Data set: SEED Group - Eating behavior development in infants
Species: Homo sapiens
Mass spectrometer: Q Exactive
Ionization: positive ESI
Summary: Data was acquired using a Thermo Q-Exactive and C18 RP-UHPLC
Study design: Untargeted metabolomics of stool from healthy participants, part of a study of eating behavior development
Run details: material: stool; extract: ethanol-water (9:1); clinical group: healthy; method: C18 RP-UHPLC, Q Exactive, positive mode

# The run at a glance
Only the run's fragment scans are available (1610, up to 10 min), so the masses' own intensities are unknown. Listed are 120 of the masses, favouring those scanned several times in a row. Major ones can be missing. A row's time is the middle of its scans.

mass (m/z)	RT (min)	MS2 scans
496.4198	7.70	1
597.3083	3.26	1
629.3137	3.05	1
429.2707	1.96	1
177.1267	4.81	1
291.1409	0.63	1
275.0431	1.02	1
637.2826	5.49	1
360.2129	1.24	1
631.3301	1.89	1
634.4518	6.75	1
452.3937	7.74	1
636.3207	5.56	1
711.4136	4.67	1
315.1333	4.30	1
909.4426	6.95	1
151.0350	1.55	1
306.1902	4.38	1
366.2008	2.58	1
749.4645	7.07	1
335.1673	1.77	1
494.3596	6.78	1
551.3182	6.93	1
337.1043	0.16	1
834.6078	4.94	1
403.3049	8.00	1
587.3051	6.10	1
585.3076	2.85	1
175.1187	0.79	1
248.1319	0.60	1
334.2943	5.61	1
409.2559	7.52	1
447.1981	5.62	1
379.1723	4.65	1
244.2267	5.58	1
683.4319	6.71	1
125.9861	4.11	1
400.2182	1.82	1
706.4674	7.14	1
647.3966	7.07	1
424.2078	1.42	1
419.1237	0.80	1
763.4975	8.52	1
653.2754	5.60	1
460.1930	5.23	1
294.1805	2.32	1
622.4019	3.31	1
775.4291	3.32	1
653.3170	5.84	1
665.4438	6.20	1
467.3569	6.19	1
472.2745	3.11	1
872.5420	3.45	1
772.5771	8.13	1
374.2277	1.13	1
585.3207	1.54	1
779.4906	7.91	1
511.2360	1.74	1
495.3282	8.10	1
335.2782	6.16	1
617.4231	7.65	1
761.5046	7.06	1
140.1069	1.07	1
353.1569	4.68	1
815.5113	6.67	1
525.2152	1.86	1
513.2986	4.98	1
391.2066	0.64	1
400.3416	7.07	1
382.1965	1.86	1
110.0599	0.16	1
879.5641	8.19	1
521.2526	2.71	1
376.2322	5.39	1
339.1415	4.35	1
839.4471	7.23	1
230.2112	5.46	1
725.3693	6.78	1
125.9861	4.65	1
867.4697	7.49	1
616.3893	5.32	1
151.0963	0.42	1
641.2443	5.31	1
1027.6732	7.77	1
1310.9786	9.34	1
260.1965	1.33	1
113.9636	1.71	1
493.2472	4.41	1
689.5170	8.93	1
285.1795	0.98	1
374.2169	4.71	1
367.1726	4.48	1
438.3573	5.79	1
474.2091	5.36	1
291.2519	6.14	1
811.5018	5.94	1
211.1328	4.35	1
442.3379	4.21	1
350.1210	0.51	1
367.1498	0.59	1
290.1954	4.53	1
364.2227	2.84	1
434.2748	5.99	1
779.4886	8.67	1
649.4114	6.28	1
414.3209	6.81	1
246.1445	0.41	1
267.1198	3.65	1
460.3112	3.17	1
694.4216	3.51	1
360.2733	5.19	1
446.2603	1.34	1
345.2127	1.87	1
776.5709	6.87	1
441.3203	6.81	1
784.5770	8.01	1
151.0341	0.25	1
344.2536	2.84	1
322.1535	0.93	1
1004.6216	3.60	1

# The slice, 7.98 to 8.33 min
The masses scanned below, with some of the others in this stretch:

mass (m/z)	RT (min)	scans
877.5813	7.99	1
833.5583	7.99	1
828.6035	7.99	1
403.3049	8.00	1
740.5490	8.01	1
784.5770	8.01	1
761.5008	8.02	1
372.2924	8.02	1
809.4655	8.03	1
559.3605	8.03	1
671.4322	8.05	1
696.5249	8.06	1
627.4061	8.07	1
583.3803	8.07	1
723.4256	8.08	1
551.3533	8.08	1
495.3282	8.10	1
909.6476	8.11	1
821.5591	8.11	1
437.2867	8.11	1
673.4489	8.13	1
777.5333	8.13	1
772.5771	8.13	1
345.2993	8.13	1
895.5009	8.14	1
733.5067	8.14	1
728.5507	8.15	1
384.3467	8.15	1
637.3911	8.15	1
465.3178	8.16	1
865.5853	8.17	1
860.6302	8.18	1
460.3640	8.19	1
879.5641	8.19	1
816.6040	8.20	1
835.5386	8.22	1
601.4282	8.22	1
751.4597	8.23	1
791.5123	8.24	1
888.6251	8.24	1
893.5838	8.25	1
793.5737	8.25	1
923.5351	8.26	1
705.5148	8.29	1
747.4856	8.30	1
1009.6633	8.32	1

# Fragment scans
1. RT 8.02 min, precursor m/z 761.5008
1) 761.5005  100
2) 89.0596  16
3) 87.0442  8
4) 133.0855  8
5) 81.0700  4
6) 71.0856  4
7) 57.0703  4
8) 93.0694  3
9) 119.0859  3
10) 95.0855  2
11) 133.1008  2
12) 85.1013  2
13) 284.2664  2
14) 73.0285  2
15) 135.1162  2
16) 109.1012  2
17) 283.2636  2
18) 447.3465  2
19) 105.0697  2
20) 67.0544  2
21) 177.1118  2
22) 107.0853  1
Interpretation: Tentatively CCCCCCCCCCCC(=O)OCCOCCOCCOCCOCCOCCOCCOCCOCCOCCOC(=O)CCCCC or a related isomer (C38H74O13, [M+Na]+). This ion alone may not settle the call. Confidence 0.63.
Assigned peaks:
  57.0703 C4H9+
  67.0544 C5H7+
  71.0856 C5H11+
  73.0285 C3H5O2+
  81.0700 C6H9+
  85.1013 C6H13+
  87.0442 C4H7O2+
  89.0596 C4H9O2+
  93.0694 C7H9+
  95.0855 C7H11+
  105.0697 C8H9+
  107.0853 C8H11+
  109.1012 C8H13+
  119.0859 C9H11+
  135.1162 C10H15+
  177.1118 C8H17O4+
  283.2636 C18H35O2+
  761.5005 C38H74NaO13+ (precursor)

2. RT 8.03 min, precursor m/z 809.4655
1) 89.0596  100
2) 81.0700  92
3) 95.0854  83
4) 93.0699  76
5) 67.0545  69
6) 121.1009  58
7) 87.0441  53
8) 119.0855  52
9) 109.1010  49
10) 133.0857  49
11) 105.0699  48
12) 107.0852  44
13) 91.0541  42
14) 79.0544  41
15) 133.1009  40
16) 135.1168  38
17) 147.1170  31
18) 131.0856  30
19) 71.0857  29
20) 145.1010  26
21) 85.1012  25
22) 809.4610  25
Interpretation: Small ions: 147.1170 C11H15+, 145.1010 C11H13+, 135.1168 C10H15+, 131.0856 C10H11+, 121.1009 C9H13+, 119.0855 C9H11+, 109.1010 C8H13+, 107.0852 C8H11+, 105.0699 C8H9+, 95.0854 C7H11+, 93.0699 C7H9+, 91.0541 C7H7+, 89.0596 C4H9O2+, 87.0441 C4H7O2+, 85.1012 C6H13+, 81.0700 C6H9+, 79.0544 C6H7+, 71.0857 C5H11+, 67.0545 C5H7+. Formula: undetermined. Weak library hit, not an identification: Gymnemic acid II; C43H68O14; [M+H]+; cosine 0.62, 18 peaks.

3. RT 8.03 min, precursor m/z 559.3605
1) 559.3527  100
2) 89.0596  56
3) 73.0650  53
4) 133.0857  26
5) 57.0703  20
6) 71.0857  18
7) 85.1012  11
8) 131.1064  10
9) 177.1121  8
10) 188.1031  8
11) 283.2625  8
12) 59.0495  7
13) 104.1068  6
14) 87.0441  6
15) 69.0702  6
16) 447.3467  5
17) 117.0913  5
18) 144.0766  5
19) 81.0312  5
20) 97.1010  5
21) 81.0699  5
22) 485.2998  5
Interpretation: Small ions: 144.0766 C5H10N3O2+, 131.1064 C7H15O2+, 117.0913 C6H13O2+, 104.1068 C5H14NO+, 97.1010 C7H13+, 89.0596 C4H9O2+, 87.0441 C4H7O2+, 85.1012 C6H13+, 81.0699 C6H9+, 73.0650 C4H9O+, 71.0857 C5H11+, 69.0702 C5H9+, 59.0495 C3H7O+, 57.0703 C4H9+. Formula: undetermined. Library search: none.

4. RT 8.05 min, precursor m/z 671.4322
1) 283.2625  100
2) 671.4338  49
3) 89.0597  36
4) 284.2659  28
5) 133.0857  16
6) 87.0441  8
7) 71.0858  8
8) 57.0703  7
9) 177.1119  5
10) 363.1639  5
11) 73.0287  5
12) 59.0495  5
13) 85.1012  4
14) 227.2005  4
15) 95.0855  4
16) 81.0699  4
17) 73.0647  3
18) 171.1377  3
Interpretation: Best ion formula, uncertain: C34H64NaO11+. Confidence 0.68.
Assigned peaks:
  57.0703 C4H9+
  59.0495 C3H7O+
  71.0858 C5H11+
  73.0287 C3H5O2+
  85.1012 C6H13+
  87.0441 C4H7O2+
  89.0597 C4H9O2+
  177.1119 C8H17O4+
  283.2625 C18H35O2+
  363.1639 C16H27O9+
  671.4338 C34H64NaO11+ (precursor)
Ranked candidates for C34H64O11 [M+Na]+:
  CCCCCCCCC=CCCCCCCCC(=O)OCCOCCOCCOCCOCCOCCOCCOCC(=O)O (in silico): 17%
  other: 83%

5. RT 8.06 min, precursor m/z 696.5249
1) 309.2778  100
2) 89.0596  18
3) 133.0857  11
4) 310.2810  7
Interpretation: Tentatively CCCCCCCCC=CCCCCCCCC(=O)OCCOCCOCCOCCOCCOCCOCCOCCOCCO or a related isomer (C36H70O11, [M+NH4]+). Confidence 0.65. Likely class: Fatty Acyls.
Assigned peaks:
  89.0596 C4H9O2+
  309.2778 C20H37O2+

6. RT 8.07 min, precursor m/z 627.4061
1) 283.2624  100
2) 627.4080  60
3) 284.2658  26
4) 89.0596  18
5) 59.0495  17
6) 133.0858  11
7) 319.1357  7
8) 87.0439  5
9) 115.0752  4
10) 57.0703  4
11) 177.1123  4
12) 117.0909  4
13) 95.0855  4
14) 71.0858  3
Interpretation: Best ion formula, uncertain: C32H60NaO10+. Confidence 0.59.
Assigned peaks:
  57.0703 C4H9+
  59.0495 C3H7O+
  87.0439 C4H7O2+
  89.0596 C4H9O2+
  115.0752 C6H11O2+
  177.1123 C8H17O4+
  283.2624 C18H35O2+
  319.1357 C12H24NaO8+
  627.4080 C32H60NaO10+ (precursor)
Ranked candidates for C32H60O10 [M+Na]+:
  Tween 80, CCCCCCCCC=CCCCCCCCC(=O)OCCOCC(OCCO)C1OCC(OCCO)C1OCCO: 14%
  CCCCCCCCC=CCCCCCCCC(=O)OCCOCCOCCOCCOCCOCCOCC(=O)O (in silico): 3%
  other: 83%

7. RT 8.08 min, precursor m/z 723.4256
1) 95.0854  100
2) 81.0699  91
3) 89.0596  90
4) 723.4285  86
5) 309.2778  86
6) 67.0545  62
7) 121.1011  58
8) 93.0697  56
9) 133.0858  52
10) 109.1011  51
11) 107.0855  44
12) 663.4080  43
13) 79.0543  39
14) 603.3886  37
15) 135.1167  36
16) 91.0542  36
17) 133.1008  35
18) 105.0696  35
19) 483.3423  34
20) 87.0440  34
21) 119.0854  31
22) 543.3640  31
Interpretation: Mass differences fit C6H12O6 to 543.3640. Small ions: 135.1167 C10H15+, 121.1011 C9H13+, 119.0854 C9H11+, 109.1011 C8H13+, 107.0855 C8H11+, 105.0696 C8H9+, 95.0854 C7H11+, 93.0697 C7H9+, 91.0542 C7H7+, 89.0596 C4H9O2+, 87.0440 C4H7O2+, 81.0699 C6H9+, 79.0543 C6H7+, 67.0545 C5H7+. Tentative formulas, best first: C34H63N2O14+, score 0.29. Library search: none.

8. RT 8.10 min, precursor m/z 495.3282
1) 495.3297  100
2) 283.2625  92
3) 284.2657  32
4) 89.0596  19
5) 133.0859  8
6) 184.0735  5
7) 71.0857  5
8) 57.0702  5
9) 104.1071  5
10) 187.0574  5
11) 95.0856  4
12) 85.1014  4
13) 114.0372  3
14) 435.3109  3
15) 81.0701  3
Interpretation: C26H48NaO7+; most likely C26H48O7 as [M+Na]+. No structure assigned. Confidence 0.72.
Assigned peaks:
  57.0702 C4H9+
  71.0857 C5H11+
  95.0856 C7H11+
  187.0574 C6H12NaO5+
  283.2625 C18H35O2+
  495.3297 C26H48NaO7+ (precursor)

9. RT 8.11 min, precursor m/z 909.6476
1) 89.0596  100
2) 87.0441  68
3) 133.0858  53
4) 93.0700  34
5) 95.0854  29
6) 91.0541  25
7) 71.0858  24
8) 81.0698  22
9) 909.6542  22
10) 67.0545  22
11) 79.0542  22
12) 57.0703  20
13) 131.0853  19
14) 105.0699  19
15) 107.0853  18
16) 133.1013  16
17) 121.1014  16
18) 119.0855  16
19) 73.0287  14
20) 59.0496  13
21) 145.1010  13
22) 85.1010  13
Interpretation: Small ions: 145.1010 C11H13+, 131.0853 C10H11+, 121.1014 C9H13+, 119.0855 C9H11+, 107.0853 C8H11+, 105.0699 C8H9+, 95.0854 C7H11+, 93.0700 C7H9+, 91.0541 C7H7+, 89.0596 C4H9O2+, 87.0441 C4H7O2+, 85.1010 C6H13+, 81.0698 C6H9+, 79.0542 C6H7+, 73.0287 C3H5O2+, 71.0858 C5H11+, 67.0545 C5H7+, 59.0496 C3H7O+, 57.0703 C4H9+. Formula: undetermined. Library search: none.

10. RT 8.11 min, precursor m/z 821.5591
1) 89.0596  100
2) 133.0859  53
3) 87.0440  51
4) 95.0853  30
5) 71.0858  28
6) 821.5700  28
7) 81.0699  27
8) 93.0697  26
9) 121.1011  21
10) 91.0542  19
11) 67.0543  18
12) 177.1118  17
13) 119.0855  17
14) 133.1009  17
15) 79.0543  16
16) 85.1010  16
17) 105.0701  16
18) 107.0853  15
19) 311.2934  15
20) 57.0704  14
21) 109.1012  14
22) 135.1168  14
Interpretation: C41H82NaO14+; most likely C41H82O14 as [M+Na]+. No structure assigned. This ion alone may not settle the call. Confidence 0.71.
Assigned peaks:
  57.0704 C4H9+
  67.0543 C5H7+
  71.0858 C5H11+
  79.0543 C6H7+
  81.0699 C6H9+
  85.1010 C6H13+
  87.0440 C4H7O2+
  89.0596 C4H9O2+
  91.0542 C7H7+
  93.0697 C7H9+
  95.0853 C7H11+
  105.0701 C8H9+
  107.0853 C8H11+
  109.1012 C8H13+
  119.0855 C9H11+
  121.1011 C9H13+
  135.1168 C10H15+
  177.1118 C8H17O4+
  311.2934 C20H39O2+

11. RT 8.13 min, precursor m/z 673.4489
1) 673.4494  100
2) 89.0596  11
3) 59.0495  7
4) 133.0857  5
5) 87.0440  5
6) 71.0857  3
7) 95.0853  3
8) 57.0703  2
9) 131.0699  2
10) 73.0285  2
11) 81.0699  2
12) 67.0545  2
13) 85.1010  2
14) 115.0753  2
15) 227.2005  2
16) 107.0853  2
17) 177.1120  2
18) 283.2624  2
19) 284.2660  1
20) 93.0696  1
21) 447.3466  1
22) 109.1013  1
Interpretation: Best ion formula, uncertain: C34H66NaO11+. This ion alone may not settle the call. Confidence 0.70.
Assigned peaks:
  57.0703 C4H9+
  59.0495 C3H7O+
  67.0545 C5H7+
  71.0857 C5H11+
  73.0285 C3H5O2+
  81.0699 C6H9+
  85.1010 C6H13+
  87.0440 C4H7O2+
  89.0596 C4H9O2+
  93.0696 C7H9+
  95.0853 C7H11+
  107.0853 C8H11+
  109.1013 C8H13+
  115.0753 C6H11O2+
  131.0699 C6H11O3+
  177.1120 C8H17O4+
  227.2005 C14H27O2+
  283.2624 C18H35O2+
  673.4494 C34H66NaO11+ (precursor)

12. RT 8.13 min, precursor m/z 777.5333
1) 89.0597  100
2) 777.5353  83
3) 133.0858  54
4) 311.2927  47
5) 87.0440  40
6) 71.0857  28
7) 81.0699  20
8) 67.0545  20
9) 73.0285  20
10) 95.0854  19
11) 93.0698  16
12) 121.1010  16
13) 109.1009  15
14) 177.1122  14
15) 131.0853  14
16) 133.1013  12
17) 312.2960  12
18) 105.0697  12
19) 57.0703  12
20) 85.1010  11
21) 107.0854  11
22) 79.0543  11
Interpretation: C39H78NaO13+; most likely C39H78O13 as [M+Na]+. No structure assigned. This ion alone may not settle the call. Confidence 0.78.
Assigned peaks:
  57.0703 C4H9+
  67.0545 C5H7+
  71.0857 C5H11+
  73.0285 C3H5O2+
  79.0543 C6H7+
  81.0699 C6H9+
  85.1010 C6H13+
  87.0440 C4H7O2+
  89.0597 C4H9O2+
  93.0698 C7H9+
  95.0854 C7H11+
  105.0697 C8H9+
  107.0854 C8H11+
  109.1009 C8H13+
  121.1010 C9H13+
  131.0853 C10H11+
  177.1122 C8H17O4+
  777.5353 C39H78NaO13+ (precursor)

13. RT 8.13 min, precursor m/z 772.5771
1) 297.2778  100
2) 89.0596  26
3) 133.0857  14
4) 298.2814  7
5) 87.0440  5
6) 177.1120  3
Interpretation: Appears at about the same time as scan 12, and together they fit one molecule, C39H78O13, as [M+Na]+ there and [M+NH4]+ here. That would make the ion C39H82NO13+.
Assigned peaks:
  87.0440 C4H7O2+
  89.0596 C4H9O2+
  297.2778 C19H37O2+
Ranked candidates for C39H78O13 [M+NH4]+:
  CCCCCCCCCCCCCCCCC(=O)OCCOCCOCCOCCOCCOCCOCCOCCOCCOCCOCCO (in silico): 19%
  other: 81%

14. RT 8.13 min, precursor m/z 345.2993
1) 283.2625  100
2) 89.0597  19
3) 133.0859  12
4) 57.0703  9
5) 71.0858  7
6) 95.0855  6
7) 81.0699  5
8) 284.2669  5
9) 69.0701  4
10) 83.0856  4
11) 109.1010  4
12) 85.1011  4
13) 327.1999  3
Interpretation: Tentatively 2-(2-hydroxyethoxy)ethyl hexadecanoate, CCCCCCCCCCCCCCCC(=O)OCCOCCO or a related isomer (C20H40O4, [M+H]+). Confidence 0.53. Likely class: Fatty Acyls.
Assigned peaks:
  57.0703 C4H9+
  69.0701 C5H9+
  71.0858 C5H11+
  81.0699 C6H9+
  83.0856 C6H11+
  95.0855 C7H11+
  283.2625 C18H35O2+ loss of C2H6O2

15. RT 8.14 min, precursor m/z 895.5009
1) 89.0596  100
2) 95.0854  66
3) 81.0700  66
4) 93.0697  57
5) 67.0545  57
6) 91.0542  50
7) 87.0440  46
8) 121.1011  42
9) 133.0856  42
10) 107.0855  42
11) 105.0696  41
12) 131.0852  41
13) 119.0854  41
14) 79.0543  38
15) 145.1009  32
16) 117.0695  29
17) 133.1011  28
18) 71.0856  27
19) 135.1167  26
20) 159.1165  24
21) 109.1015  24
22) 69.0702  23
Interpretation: Small ions: 159.1165 C12H15+, 145.1009 C11H13+, 135.1167 C10H15+, 131.0852 C10H11+, 121.1011 C9H13+, 119.0854 C9H11+, 117.0695 C9H9+, 109.1015 C8H13+, 107.0855 C8H11+, 105.0696 C8H9+, 95.0854 C7H11+, 93.0697 C7H9+, 91.0542 C7H7+, 89.0596 C4H9O2+, 87.0440 C4H7O2+, 81.0700 C6H9+, 79.0543 C6H7+, 71.0856 C5H11+, 69.0702 C5H9+, 67.0545 C5H7+. Formula: undetermined. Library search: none.

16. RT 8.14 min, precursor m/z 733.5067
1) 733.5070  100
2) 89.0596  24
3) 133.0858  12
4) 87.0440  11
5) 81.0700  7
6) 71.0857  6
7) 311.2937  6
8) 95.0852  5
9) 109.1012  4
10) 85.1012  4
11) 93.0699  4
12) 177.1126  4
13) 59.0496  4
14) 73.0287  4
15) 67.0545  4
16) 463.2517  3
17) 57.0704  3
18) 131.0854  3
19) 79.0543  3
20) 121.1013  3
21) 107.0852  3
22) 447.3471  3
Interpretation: C37H74NaO12+; most likely C37H74O12 as [M+Na]+. No structure assigned. This ion alone may not settle the call. Confidence 0.81.
Assigned peaks:
  57.0704 C4H9+
  59.0496 C3H7O+
  67.0545 C5H7+
  71.0857 C5H11+
  73.0287 C3H5O2+
  79.0543 C6H7+
  81.0700 C6H9+
  85.1012 C6H13+
  87.0440 C4H7O2+
  89.0596 C4H9O2+
  93.0699 C7H9+
  95.0852 C7H11+
  107.0852 C8H11+
  109.1012 C8H13+
  121.1013 C9H13+
  131.0854 C10H11+
  177.1126 C8H17O4+
  311.2937 C20H39O2+
  463.2517 C20H40NaO10+
  733.5070 C37H74NaO12+ (precursor)

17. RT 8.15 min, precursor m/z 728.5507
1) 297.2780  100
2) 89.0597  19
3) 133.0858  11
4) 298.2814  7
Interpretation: Elutes with scan 16, and together they fit one molecule, C37H74O12, as [M+Na]+ there and [M+NH4]+ here. That would make the ion C37H78NO12+.
Assigned peaks:
  89.0597 C4H9O2+
  297.2780 C19H37O2+
Ranked candidates for C37H74O12 [M+NH4]+:
  CCCCCCCCCCCCCCCCC(=O)OCCOCCOCCOCCOCCOCCOCCOCCOCCOCCO (in silico): 19%
  other: 81%

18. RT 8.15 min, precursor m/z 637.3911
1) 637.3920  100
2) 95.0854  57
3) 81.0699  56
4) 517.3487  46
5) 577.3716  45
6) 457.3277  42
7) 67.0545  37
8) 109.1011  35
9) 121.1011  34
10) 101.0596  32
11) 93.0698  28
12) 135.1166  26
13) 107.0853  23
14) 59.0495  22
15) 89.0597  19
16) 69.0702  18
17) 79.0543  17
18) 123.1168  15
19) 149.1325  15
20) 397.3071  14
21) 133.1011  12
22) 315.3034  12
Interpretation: Best ion formula, uncertain: C33H58NaO10+. Confidence 0.52.
Assigned peaks:
  59.0495 C3H7O+
  67.0545 C5H7+
  69.0702 C5H9+
  79.0543 C6H7+
  81.0699 C6H9+
  89.0597 C4H9O2+
  93.0698 C7H9+
  95.0854 C7H11+
  101.0596 C5H9O2+
  107.0853 C8H11+
  109.1011 C8H13+
  121.1011 C9H13+
  123.1168 C9H15+
  135.1166 C10H15+
  149.1325 C11H17+
  315.3034 C23H39+
  397.3071 C25H42NaO2+
  457.3277 C27H46NaO4+ loss of C6H12O6
  517.3487 C29H50NaO6+ loss of C4H8O4
  577.3716 C31H54NaO8+ loss of C2H4O2
  637.3920 C33H58NaO10+ (precursor)

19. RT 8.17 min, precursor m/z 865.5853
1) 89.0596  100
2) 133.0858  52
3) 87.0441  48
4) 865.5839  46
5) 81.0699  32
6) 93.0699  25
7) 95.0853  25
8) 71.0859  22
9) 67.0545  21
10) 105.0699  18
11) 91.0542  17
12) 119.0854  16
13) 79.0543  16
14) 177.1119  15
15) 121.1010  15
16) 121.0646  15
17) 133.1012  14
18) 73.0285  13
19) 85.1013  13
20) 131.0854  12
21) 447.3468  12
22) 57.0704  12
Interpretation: C43H86NaO15+; most likely C43H86O15 as [M+Na]+. No structure assigned. This ion alone may not settle the call. Confidence 0.77.
Assigned peaks:
  57.0704 C4H9+
  67.0545 C5H7+
  71.0859 C5H11+
  73.0285 C3H5O2+
  79.0543 C6H7+
  81.0699 C6H9+
  85.1013 C6H13+
  87.0441 C4H7O2+
  89.0596 C4H9O2+
  91.0542 C7H7+
  93.0699 C7H9+
  95.0853 C7H11+
  105.0699 C8H9+
  119.0854 C9H11+
  121.0646 C8H9O+
  121.1010 C9H13+
  131.0854 C10H11+
  177.1119 C8H17O4+
  447.3468 C28H47O4+
  865.5839 C43H86NaO15+ (precursor)

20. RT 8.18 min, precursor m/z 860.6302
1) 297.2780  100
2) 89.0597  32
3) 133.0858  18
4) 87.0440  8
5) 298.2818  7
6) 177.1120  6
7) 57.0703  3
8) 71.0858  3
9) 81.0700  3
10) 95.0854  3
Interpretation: Appears at about the same time as scan 19, and the two masses fit one molecule, C43H86O15, as [M+Na]+ there and [M+NH4]+ here. That would make the ion C43H90NO15+.
Assigned peaks:
  87.0440 C4H7O2+
  89.0597 C4H9O2+
  177.1120 C8H17O4+
  297.2780 C19H37O2+
Ranked candidates for C43H86O15 [M+NH4]+:
  CCCCCCCCCCCCCCCCC(=O)OCCOCCOCCOCCOCCOCCOCCOCCOCCOCCOCCOCCOCCO (in silico): 18%
  other: 82%

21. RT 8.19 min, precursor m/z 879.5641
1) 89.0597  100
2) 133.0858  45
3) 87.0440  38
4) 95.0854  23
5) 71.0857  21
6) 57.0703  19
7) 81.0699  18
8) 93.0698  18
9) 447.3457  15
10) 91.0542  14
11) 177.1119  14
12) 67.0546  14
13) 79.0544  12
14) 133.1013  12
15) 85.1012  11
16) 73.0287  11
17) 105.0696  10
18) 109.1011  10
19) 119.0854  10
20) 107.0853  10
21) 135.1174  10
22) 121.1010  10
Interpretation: Best ion formula, uncertain: C43H84NaO16+. This ion alone may not settle the call. Confidence 0.57.
Assigned peaks:
  57.0703 C4H9+
  67.0546 C5H7+
  71.0857 C5H11+
  73.0287 C3H5O2+
  79.0544 C6H7+
  81.0699 C6H9+
  85.1012 C6H13+
  87.0440 C4H7O2+
  89.0597 C4H9O2+
  91.0542 C7H7+
  93.0698 C7H9+
  95.0854 C7H11+
  105.0696 C8H9+
  107.0853 C8H11+
  109.1011 C8H13+
  119.0854 C9H11+
  121.1010 C9H13+
  135.1174 C10H15+
  177.1119 C8H17O4+

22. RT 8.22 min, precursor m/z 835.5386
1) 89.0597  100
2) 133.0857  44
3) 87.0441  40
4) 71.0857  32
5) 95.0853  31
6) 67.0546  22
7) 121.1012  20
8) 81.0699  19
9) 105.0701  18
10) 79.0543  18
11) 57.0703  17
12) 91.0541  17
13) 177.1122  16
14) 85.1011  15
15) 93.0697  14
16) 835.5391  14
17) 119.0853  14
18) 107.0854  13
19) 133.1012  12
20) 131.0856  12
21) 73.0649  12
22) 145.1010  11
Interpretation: Small ions: 145.1010 C11H13+, 131.0856 C10H11+, 121.1012 C9H13+, 119.0853 C9H11+, 107.0854 C8H11+, 105.0701 C8H9+, 95.0853 C7H11+, 93.0697 C7H9+, 91.0541 C7H7+, 89.0597 C4H9O2+, 87.0441 C4H7O2+, 85.1011 C6H13+, 81.0699 C6H9+, 79.0543 C6H7+, 73.0649 C4H9O+, 71.0857 C5H11+, 67.0546 C5H7+, 57.0703 C4H9+. Formula: undetermined. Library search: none.

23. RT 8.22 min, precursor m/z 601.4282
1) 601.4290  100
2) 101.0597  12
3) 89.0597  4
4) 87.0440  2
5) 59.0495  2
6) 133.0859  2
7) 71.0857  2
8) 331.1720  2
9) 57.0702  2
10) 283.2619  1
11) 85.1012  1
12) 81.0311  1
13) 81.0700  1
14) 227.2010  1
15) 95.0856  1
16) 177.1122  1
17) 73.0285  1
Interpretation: Best ion formula, uncertain: C31H62NaO9+. Confidence 0.58.
Assigned peaks:
  57.0702 C4H9+
  59.0495 C3H7O+
  71.0857 C5H11+
  73.0285 C3H5O2+
  81.0311 C3H6NaO+
  81.0700 C6H9+
  85.1012 C6H13+
  87.0440 C4H7O2+
  95.0856 C7H11+
  101.0597 C5H9O2+
  227.2010 C14H27O2+
  283.2619 C18H35O2+
  331.1720 C14H28NaO7+
  601.4290 C31H62NaO9+ (precursor)

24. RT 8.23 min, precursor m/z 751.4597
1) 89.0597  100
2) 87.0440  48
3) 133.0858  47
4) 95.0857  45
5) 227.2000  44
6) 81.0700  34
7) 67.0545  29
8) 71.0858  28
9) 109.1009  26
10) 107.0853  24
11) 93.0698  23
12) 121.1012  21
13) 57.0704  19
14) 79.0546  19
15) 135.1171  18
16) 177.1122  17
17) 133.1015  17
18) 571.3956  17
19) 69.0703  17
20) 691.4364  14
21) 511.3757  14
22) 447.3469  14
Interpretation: Best ion formula, uncertain: C41H67O12+. This scan alone may not settle the call. Confidence 0.68.
Assigned peaks:
  57.0704 C4H9+
  67.0545 C5H7+
  69.0703 C5H9+
  71.0858 C5H11+
  79.0546 C6H7+
  81.0700 C6H9+
  87.0440 C4H7O2+
  93.0698 C7H9+
  95.0857 C7H11+
  107.0853 C8H11+
  109.1009 C8H13+
  121.1012 C9H13+
  135.1171 C10H15+
  227.2000 C14H27O2+
  447.3469 C28H47O4+
  511.3757 C33H51O4+

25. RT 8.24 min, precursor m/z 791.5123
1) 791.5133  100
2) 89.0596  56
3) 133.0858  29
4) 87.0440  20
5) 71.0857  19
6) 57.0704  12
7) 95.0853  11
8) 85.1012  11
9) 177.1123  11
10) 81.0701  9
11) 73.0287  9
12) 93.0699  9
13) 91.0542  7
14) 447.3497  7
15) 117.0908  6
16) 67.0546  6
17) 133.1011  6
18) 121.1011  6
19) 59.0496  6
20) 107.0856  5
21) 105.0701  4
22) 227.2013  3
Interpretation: Small ions: 121.1011 C9H13+, 117.0908 C6H13O2+, 107.0856 C8H11+, 105.0701 C8H9+, 95.0853 C7H11+, 93.0699 C7H9+, 91.0542 C7H7+, 89.0596 C4H9O2+, 87.0440 C4H7O2+, 85.1012 C6H13+, 81.0701 C6H9+, 73.0287 C3H5O2+, 71.0857 C5H11+, 67.0546 C5H7+, 59.0496 C3H7O+, 57.0704 C4H9+. Formula: undetermined. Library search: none.

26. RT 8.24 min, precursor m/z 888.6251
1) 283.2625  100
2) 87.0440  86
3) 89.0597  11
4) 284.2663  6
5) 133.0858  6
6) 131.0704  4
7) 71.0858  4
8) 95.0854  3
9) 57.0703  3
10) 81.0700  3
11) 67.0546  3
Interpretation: C44H90NO16+; most likely C44H86O16 as [M+NH4]+. No structure assigned. This scan alone may not settle the call. Confidence 0.75.
Assigned peaks:
  87.0440 C4H7O2+
  89.0597 C4H9O2+
  283.2625 C18H35O2+
Ranked candidates for C44H86O16 [M+NH4]+:
  CCCCCCCCCCCCCCCCCC(=O)OCCOCCOCCOCCOCCOCCOCCOCCOCCOCCOCCOCCOCC(=O)O: 47%
  other: 53%

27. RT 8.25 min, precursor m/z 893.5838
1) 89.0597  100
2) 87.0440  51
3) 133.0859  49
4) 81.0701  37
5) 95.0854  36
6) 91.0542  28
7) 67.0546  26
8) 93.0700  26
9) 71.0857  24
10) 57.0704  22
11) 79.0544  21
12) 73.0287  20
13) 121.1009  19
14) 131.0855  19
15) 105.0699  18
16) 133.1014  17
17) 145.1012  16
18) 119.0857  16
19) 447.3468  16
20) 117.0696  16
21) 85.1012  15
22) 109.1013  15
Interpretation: Elutes with scan 26, and the two masses fit one molecule, C44H86O16, as [M+NH4]+ there and [M+Na]+ here. Without that clue: Small ions: 145.1012 C11H13+, 131.0855 C10H11+, 121.1009 C9H13+, 119.0857 C9H11+, 117.0696 C9H9+, 109.1013 C8H13+, 105.0699 C8H9+, 95.0854 C7H11+, 93.0700 C7H9+, 91.0542 C7H7+, 89.0597 C4H9O2+, 87.0440 C4H7O2+, 85.1012 C6H13+, 81.0701 C6H9+, 79.0544 C6H7+, 73.0287 C3H5O2+, 71.0857 C5H11+, 67.0546 C5H7+, 57.0704 C4H9+. Formula: undetermined. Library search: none.

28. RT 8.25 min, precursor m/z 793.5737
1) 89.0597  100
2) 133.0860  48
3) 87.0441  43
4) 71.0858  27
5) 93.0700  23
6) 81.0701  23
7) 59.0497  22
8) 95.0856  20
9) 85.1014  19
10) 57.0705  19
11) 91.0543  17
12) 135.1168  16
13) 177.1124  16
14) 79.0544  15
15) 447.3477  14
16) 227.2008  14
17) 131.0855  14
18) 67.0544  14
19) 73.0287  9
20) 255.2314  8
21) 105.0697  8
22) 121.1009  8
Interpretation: Small ions: 135.1168 C10H15+, 131.0855 C10H11+, 121.1009 C9H13+, 105.0697 C8H9+, 95.0856 C7H11+, 93.0700 C7H9+, 91.0543 C7H7+, 89.0597 C4H9O2+, 87.0441 C4H7O2+, 85.1014 C6H13+, 81.0701 C6H9+, 79.0544 C6H7+, 73.0287 C3H5O2+, 71.0858 C5H11+, 67.0544 C5H7+, 59.0497 C3H7O+, 57.0705 C4H9+. Formula: undetermined. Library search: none.

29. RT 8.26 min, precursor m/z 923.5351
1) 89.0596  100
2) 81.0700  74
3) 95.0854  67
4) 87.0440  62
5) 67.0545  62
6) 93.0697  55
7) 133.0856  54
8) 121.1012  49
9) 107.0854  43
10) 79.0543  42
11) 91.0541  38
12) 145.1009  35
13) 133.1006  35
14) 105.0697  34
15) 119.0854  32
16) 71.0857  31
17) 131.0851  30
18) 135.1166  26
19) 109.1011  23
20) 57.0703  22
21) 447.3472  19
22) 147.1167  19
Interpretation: Small ions: 147.1167 C11H15+, 145.1009 C11H13+, 135.1166 C10H15+, 131.0851 C10H11+, 121.1012 C9H13+, 119.0854 C9H11+, 109.1011 C8H13+, 107.0854 C8H11+, 105.0697 C8H9+, 95.0854 C7H11+, 93.0697 C7H9+, 91.0541 C7H7+, 89.0596 C4H9O2+, 87.0440 C4H7O2+, 81.0700 C6H9+, 79.0543 C6H7+, 71.0857 C5H11+, 67.0545 C5H7+, 57.0703 C4H9+. Formula: undetermined. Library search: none.

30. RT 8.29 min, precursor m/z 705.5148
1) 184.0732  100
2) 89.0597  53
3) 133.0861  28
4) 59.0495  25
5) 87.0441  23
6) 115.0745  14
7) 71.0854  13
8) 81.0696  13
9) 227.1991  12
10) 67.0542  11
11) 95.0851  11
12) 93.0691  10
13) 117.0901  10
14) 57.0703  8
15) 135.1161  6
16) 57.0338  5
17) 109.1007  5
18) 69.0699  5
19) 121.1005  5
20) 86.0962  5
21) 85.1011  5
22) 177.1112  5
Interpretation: Small ions: 135.1161 C10H15+, 121.1005 C9H13+, 109.1007 C8H13+, 95.0851 C7H11+, 93.0691 C7H9+, 89.0597 C4H9O2+, 87.0441 C4H7O2+, 81.0696 C6H9+, 71.0854 C5H11+, 69.0699 C5H9+, 67.0542 C5H7+, 59.0495 C3H7O+, 57.0703 C4H9+, 57.0338 C3H5O+. Formula: undetermined. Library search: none.

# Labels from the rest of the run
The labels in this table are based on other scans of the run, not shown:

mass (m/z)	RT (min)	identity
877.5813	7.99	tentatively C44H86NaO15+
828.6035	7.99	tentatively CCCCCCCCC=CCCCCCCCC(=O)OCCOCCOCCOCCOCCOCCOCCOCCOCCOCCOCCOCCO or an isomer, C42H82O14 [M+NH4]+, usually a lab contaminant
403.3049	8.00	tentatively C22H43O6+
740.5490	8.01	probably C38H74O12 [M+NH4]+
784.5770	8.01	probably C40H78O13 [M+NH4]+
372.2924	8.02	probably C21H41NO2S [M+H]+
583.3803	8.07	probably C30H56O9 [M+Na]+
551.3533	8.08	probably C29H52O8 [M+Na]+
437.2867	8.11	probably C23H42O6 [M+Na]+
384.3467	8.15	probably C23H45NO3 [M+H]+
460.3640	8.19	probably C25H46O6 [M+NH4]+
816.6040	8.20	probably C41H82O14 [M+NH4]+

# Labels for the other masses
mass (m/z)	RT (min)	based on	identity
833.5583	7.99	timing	probably [M+Na]+ of the molecule that gives 828.6035 (C42H82O14), usually a lab contaminant
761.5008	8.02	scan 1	tentatively CCCCCCCCCCCC(=O)OCCOCCOCCOCCOCCOCCOCCOCCOCCOCCOC(=O)CCCCC or an isomer, C38H74O13 [M+Na]+, usually a lab contaminant
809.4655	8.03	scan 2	unassigned
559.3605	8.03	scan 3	unassigned
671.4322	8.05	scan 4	tentatively C34H64NaO11+
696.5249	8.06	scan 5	tentatively CCCCCCCCC=CCCCCCCCC(=O)OCCOCCOCCOCCOCCOCCOCCOCCOCCO or an isomer, C36H70O11 [M+NH4]+, usually a lab contaminant
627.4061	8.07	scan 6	tentatively C32H60NaO10+
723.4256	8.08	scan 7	unassigned
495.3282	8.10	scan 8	probably C26H48O7 [M+Na]+
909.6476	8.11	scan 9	unassigned
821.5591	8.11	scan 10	probably C41H82O14 [M+Na]+
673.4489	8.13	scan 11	tentatively C34H66NaO11+
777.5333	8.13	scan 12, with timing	probably [M+Na]+ of the molecule that gives 772.5771 (C39H78O13)
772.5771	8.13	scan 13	probably C39H78O13 [M+NH4]+
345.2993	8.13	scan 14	tentatively 2-(2-hydroxyethoxy)ethyl hexadecanoate or an isomer, C20H40O4 [M+H]+, usually a lab contaminant
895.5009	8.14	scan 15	unassigned
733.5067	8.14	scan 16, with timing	probably [M+Na]+ of the molecule that gives 728.5507 (C37H74O12)
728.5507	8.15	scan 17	probably C37H74O12 [M+NH4]+
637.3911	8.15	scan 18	tentatively C33H58NaO10+
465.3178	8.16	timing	probably [M+Na]+ of the molecule that gives 460.3640 (C25H46O6)
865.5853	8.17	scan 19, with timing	probably [M+Na]+ of the molecule that gives 860.6302 (C43H86O15)
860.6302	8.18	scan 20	probably C43H86O15 [M+NH4]+
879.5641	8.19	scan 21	tentatively C43H84NaO16+
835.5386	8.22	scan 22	unassigned
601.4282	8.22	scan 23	tentatively C31H62NaO9+
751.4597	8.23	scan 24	tentatively C41H67O12+
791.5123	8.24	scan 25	unassigned
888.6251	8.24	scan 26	probably C44H86O16 [M+NH4]+
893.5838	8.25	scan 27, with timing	probably [M+Na]+ of the molecule that gives 888.6251 (C44H86O16)
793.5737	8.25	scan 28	unassigned
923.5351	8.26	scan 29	unassigned
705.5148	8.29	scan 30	unassigned
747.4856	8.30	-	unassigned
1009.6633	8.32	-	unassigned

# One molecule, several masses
- At 7.99 min, 2 masses probably come from one molecule, tentatively CCCCCCCCC=CCCCCCCCC(=O)OCCOCCOCCOCCOCCOCCOCCOCCOCCOCCOCCOCCO or an isomer (C42H82O14), usually a lab contaminant: 828.6035 [M+NH4]+ and 833.5583 [M+Na]+.
- At 8.13 min, 2 masses probably come from one molecule, C39H78O13: 772.5771 [M+NH4]+ and 777.5333 [M+Na]+.
- At 8.15 min, 2 masses probably come from one molecule, C37H74O12: 728.5507 [M+NH4]+ and 733.5067 [M+Na]+.
- At 8.18 min, 2 masses probably come from one molecule, C43H86O15: 860.6302 [M+NH4]+ and 865.5853 [M+Na]+.
- At 8.19 min, 2 masses probably come from one molecule, C25H46O6: 460.3640 [M+NH4]+ and 465.3178 [M+Na]+.
- At 8.24 min, 2 masses probably come from one molecule, C44H86O16: 888.6251 [M+NH4]+ and 893.5838 [M+Na]+.